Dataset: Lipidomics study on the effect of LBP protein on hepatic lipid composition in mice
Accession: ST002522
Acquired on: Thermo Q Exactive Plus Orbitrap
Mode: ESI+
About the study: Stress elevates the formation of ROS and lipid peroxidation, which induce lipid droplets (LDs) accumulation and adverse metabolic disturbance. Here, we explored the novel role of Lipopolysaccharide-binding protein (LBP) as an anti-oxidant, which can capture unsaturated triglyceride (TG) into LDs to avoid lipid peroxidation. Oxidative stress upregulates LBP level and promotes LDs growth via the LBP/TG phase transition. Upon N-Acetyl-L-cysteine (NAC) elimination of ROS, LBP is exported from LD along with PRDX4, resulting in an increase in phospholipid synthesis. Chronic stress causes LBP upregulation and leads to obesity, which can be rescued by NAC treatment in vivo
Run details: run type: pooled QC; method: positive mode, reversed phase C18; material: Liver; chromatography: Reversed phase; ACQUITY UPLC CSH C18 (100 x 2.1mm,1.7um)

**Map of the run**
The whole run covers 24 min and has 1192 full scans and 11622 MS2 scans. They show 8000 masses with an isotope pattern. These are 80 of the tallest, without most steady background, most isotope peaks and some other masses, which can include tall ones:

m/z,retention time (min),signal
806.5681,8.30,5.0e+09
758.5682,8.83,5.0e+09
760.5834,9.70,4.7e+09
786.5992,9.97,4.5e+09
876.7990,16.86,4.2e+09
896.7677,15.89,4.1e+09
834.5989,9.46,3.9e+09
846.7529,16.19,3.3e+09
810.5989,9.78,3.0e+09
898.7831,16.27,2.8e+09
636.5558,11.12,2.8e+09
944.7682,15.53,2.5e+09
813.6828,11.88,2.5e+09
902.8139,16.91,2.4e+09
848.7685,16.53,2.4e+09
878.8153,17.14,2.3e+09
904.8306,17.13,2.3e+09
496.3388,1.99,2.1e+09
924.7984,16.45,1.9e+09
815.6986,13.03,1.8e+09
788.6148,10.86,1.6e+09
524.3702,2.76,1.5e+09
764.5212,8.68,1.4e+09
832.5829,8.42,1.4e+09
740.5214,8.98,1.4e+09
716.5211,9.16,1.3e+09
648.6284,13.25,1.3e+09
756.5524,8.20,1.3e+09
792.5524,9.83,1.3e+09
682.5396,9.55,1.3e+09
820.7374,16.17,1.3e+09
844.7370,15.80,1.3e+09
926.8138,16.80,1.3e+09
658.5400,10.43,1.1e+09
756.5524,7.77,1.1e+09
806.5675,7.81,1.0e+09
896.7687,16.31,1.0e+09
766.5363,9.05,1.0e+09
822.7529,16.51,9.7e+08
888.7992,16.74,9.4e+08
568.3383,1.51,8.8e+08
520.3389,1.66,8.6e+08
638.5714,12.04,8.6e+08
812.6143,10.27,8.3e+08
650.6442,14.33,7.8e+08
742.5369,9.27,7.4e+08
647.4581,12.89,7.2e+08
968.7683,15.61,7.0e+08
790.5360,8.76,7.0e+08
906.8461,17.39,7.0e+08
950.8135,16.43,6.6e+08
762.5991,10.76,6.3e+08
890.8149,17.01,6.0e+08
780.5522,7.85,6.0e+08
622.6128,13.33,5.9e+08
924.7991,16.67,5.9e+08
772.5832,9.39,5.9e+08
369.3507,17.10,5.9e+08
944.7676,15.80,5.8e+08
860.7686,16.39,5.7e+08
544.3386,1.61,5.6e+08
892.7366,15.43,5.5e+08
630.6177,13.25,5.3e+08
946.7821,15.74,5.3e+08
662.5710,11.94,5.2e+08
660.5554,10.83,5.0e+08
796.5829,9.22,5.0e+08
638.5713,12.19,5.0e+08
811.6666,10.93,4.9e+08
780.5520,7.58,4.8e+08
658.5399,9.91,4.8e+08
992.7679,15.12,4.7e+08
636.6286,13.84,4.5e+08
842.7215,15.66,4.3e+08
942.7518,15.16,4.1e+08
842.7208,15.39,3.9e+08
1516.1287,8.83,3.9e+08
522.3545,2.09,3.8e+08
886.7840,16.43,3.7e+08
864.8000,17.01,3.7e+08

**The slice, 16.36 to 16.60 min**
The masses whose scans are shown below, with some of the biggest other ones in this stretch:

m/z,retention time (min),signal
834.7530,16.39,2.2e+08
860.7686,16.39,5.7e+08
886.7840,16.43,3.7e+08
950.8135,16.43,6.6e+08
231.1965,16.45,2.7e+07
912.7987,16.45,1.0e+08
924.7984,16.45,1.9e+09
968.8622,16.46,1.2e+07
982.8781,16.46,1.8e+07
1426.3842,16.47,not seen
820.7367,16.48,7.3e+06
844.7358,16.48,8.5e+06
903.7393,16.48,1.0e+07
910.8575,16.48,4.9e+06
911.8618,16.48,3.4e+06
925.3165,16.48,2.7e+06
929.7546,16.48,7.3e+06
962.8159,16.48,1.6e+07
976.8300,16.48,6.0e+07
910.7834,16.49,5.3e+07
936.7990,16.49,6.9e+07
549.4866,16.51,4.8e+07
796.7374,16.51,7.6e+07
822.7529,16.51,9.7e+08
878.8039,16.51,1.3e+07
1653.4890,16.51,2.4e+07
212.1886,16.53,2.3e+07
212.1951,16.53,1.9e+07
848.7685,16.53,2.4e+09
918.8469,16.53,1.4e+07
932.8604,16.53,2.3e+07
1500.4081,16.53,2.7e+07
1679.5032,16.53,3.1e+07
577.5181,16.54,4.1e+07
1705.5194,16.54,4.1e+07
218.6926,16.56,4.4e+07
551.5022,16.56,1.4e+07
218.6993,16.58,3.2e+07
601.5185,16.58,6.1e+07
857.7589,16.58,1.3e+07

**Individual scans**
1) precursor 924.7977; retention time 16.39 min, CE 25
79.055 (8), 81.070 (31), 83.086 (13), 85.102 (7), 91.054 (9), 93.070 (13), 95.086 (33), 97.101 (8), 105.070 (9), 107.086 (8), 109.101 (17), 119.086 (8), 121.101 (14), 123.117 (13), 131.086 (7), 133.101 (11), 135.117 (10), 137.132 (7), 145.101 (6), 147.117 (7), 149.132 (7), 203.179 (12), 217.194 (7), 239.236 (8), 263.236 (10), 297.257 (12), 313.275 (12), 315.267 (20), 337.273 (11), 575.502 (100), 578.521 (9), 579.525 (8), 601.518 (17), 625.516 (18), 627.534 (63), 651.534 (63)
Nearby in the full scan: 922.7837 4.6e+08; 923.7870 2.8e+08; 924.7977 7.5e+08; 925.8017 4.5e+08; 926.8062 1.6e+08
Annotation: Peaks explained: 651.534 C43H71O4+, 627.534 C41H71O4+, 575.502 C37H67O4+. Level 3: TG 56:6 | C59H102O6 | [M+NH4]+.

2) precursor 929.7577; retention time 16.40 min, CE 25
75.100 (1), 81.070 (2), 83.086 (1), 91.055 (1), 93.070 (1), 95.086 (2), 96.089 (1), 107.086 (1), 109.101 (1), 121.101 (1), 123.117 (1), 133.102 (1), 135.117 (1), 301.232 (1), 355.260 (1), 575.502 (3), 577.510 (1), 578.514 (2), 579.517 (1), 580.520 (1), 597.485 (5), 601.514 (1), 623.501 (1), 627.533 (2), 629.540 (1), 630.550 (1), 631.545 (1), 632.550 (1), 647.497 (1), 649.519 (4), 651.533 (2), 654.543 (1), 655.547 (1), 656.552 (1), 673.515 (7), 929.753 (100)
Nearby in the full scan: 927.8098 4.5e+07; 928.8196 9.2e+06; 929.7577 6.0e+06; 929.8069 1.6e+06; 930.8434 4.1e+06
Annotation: Comes out with scan 1, and together they fit one molecule, C59H102O6, as [M+NH4]+ there and [M+Na]+ here. That would make the ion C59H102NaO6+.

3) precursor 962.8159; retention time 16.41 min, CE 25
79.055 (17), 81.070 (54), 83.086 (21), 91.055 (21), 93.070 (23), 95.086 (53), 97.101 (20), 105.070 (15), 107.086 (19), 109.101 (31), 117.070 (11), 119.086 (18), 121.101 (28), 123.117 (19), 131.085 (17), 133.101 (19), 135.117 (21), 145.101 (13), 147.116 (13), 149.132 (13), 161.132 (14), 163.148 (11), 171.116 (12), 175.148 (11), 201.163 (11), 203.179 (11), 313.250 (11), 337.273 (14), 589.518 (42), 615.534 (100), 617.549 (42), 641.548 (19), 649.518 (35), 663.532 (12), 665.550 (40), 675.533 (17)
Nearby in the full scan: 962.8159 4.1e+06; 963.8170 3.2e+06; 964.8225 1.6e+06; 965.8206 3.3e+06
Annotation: Assigned product ions: 617.549 C40H73O4+, 615.534 C40H71O4+, 95.086 C7H11+, 81.070 C6H9+. Lipid: TG 59:8 (C62H104O6, [M+NH4]+). Sum composition; the individual chains are not resolved.

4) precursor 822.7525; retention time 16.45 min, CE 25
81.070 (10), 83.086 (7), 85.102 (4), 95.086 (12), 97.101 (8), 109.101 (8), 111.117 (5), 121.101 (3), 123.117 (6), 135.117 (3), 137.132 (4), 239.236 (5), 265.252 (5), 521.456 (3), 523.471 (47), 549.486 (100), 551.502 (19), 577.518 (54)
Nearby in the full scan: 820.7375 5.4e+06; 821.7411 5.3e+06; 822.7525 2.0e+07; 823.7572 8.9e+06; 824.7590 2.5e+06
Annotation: Fragment formulas: 577.518 C37H69O4+, 549.486 C35H65O4+, 523.471 C33H63O4+. triacylglycerol; TG 48:1; C51H96O6; [M+NH4]+. Only the total of carbons and double bonds is known.

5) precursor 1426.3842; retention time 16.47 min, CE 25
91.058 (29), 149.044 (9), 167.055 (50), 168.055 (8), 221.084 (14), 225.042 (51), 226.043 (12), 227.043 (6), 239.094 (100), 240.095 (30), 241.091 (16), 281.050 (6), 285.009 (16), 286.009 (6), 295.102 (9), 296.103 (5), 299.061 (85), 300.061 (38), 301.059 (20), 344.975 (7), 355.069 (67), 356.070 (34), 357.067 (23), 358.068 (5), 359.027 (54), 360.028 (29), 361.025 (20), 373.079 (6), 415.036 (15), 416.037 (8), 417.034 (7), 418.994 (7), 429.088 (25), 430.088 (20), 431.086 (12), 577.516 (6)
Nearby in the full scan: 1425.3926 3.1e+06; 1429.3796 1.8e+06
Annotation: Likely siloxane background ion. (p = 0.95)

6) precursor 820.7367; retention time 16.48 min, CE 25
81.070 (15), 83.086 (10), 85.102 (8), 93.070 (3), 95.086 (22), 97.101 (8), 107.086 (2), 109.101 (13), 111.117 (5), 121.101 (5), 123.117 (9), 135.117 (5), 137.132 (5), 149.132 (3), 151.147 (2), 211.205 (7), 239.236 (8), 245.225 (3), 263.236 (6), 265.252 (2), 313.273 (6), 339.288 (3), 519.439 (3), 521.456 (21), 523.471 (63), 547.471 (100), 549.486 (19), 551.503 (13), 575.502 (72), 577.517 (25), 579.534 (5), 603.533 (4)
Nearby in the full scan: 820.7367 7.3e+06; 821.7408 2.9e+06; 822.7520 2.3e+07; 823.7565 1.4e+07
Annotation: Assigned product ions: 575.502 C37H67O4+, 547.471 C35H63O4+, 523.471 C33H63O4+. triacylglycerol; TG 48:2; C51H94O6; [M+NH4]+.

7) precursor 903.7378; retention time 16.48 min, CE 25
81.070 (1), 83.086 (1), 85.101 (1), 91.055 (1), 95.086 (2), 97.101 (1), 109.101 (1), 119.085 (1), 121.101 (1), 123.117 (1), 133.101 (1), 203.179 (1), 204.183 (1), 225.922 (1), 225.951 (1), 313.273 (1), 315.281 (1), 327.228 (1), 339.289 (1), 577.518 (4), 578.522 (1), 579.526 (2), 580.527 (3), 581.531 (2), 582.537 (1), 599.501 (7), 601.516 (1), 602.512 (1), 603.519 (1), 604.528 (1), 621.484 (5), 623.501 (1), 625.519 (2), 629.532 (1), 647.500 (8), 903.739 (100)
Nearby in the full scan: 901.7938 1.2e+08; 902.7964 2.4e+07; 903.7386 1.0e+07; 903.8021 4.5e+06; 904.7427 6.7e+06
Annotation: Fragments: 647.500 C41H68NaO4+, 599.501 C37H68NaO4+. Likely formula C57H100O6 ([M+Na]+, ion C57H100NaO6+). (p = 0.94)

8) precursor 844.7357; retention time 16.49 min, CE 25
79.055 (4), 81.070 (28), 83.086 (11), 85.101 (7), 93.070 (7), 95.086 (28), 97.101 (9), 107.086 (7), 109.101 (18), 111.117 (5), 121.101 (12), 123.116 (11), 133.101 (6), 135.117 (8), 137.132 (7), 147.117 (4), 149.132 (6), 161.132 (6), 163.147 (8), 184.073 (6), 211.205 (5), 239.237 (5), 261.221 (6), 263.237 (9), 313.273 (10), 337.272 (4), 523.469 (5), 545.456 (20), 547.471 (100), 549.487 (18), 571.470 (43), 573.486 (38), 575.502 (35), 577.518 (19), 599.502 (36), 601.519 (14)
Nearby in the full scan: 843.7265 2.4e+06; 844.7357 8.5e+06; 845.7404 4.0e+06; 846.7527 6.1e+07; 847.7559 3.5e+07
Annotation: Fragments: 599.502 C39H67O4+, 573.486 C37H65O4+, 547.471 C35H63O4+. Likely formula C53H94O6 ([M+NH4]+, ion C53H98NO6+). (p = 0.97)

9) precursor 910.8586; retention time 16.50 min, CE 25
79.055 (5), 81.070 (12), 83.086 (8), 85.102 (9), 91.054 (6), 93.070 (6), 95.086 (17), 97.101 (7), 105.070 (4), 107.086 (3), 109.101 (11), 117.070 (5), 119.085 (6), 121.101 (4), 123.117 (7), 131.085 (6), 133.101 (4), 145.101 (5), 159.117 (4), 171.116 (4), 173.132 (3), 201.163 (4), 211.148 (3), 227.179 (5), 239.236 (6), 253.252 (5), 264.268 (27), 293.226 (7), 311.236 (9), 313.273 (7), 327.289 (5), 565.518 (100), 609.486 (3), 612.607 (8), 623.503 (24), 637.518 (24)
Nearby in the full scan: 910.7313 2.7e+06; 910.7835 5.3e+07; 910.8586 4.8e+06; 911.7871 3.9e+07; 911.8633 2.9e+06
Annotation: Small ions: 109.101 C8H13+, 95.086 C7H11+, 85.102 C6H13+, 83.086 C6H11+, 81.070 C6H9+. The spectrum may be mixed.

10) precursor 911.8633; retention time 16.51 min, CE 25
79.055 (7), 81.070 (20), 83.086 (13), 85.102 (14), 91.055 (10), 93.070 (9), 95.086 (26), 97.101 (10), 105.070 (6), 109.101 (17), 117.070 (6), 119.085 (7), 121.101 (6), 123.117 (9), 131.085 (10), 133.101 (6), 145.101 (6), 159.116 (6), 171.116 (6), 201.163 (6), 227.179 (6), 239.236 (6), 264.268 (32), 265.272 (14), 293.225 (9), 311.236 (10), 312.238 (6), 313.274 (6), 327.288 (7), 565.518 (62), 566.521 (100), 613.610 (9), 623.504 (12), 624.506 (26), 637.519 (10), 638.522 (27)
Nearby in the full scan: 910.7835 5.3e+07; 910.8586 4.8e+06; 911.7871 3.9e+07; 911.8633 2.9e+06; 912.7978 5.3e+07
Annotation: Small ions: 109.101 C8H13+, 95.086 C7H11+, 85.102 C6H13+, 83.086 C6H11+, 81.070 C6H9+. The spectrum may be mixed.

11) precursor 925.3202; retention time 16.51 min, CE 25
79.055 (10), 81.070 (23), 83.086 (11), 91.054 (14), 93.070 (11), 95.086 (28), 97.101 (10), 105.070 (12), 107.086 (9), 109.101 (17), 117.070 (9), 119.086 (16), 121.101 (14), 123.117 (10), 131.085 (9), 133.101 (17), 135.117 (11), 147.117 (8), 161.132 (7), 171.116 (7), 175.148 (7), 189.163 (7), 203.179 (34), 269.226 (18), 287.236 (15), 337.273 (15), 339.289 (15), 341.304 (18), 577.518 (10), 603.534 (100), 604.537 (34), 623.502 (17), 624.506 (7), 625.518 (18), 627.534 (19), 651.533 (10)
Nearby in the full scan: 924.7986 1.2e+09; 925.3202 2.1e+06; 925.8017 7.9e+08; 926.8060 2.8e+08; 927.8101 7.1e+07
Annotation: Small ions: 133.101 C10H13+, 119.086 C9H11+, 109.101 C8H13+, 95.086 C7H11+, 81.070 C6H9+. The spectrum may be mixed.

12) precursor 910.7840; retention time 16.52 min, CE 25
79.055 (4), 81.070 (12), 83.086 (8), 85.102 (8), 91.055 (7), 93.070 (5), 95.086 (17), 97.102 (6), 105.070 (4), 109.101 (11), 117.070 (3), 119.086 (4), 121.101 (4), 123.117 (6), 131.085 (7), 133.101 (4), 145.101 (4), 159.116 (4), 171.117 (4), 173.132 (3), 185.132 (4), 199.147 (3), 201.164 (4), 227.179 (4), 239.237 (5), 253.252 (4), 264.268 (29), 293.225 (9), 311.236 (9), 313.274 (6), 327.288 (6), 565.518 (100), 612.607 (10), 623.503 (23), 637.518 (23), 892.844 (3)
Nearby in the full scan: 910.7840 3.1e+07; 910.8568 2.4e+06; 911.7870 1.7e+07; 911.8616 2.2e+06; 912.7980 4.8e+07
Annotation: Ion formula C58H104NO6+; adduct and structure open. (p = 1.00)

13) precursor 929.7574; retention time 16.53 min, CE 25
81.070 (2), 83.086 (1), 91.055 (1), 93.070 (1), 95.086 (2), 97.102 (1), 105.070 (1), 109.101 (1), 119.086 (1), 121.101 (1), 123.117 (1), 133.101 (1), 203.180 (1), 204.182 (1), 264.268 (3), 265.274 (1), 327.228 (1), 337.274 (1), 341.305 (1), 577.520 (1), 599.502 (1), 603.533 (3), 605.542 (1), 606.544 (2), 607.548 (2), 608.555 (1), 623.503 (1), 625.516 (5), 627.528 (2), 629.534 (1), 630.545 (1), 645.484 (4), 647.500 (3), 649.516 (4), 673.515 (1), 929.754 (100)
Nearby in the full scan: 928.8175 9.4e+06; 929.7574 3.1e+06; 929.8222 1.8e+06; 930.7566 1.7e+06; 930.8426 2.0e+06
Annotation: Elutes with scan 1, and the two masses fit one molecule, C59H102O6, as [M+NH4]+ there and [M+Na]+ here. The ion is then C59H102NaO6+.

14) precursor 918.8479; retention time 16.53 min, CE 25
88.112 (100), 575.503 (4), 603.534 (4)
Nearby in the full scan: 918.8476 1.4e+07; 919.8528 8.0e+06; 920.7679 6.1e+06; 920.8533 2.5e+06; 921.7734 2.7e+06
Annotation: Best ion formula, uncertain: C58H112NO6+. (p = 0.75)

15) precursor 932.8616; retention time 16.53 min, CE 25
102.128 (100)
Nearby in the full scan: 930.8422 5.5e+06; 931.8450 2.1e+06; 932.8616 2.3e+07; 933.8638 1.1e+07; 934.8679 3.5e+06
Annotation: Best ion formula, uncertain: C59H114NO6+. (p = 0.82)

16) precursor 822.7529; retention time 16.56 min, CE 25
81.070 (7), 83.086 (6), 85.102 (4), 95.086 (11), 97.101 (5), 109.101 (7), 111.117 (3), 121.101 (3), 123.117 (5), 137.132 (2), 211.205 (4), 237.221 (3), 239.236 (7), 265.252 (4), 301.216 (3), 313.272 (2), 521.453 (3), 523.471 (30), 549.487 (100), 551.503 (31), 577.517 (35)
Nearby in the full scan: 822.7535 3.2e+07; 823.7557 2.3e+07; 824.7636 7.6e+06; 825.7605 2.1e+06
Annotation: Level 3: TG 48:1 | C51H96O6 | [M+NH4]+. Only the total of carbons and double bonds is known.

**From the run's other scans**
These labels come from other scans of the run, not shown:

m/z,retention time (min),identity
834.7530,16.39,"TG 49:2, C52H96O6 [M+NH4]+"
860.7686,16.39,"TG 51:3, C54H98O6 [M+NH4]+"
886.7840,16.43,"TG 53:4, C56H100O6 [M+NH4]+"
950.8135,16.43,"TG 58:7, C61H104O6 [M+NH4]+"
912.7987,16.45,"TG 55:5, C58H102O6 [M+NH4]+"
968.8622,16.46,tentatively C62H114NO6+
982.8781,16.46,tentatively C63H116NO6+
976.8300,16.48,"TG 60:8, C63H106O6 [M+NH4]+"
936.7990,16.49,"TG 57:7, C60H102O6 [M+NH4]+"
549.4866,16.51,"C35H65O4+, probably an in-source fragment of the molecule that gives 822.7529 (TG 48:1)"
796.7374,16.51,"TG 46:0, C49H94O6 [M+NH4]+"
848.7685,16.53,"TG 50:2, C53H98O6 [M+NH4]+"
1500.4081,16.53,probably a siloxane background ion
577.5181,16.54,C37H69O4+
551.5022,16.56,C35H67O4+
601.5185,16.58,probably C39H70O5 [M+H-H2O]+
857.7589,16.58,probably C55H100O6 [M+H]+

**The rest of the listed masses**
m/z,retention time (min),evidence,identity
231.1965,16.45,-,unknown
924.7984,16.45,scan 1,"TG 56:6, C59H102O6 [M+NH4]+"
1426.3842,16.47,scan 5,"probably a siloxane background ion (not in the survey scan, so doubtful)"
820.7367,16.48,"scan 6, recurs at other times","TG 48:2, C51H94O6 [M+NH4]+ (perhaps background, or a peak's tail)"
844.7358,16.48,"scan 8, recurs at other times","probably C53H94O6 [M+NH4]+ (perhaps background, or a peak's tail)"
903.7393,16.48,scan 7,probably C57H100O6 [M+Na]+
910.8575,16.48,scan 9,unknown
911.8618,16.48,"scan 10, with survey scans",probably an isotope peak of 910.8575
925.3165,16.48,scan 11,unknown
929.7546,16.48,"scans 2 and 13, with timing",probably [M+Na]+ of the molecule that gives 924.7984 (TG 56:6)
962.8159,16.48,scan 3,"TG 59:8, C62H104O6 [M+NH4]+"
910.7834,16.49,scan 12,C58H104NO6+
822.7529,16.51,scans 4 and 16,"TG 48:1, C51H96O6 [M+NH4]+"
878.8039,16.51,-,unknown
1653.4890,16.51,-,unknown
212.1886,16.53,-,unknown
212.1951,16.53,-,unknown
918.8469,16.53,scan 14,tentatively C58H112NO6+
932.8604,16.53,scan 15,tentatively C59H114NO6+
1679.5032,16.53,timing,probably [2M+NH4]+ of the molecule that gives 848.7685 (TG 50:2)
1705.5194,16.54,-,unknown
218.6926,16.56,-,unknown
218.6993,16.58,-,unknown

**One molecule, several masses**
- At 16.45 min, 2 masses probably come from one molecule, TG 56:6 (C59H102O6): 924.7984 [M+NH4]+ and 929.7546 [M+Na]+.
- At 16.51 min, 2 masses probably come from one molecule, TG 48:1 (C51H96O6): 822.7529 [M+NH4]+ and 549.4866 fragment.
- At 16.53 min, 2 masses probably come from one molecule, TG 50:2 (C53H98O6): 848.7685 [M+NH4]+ and 1679.5032 [2M+NH4]+.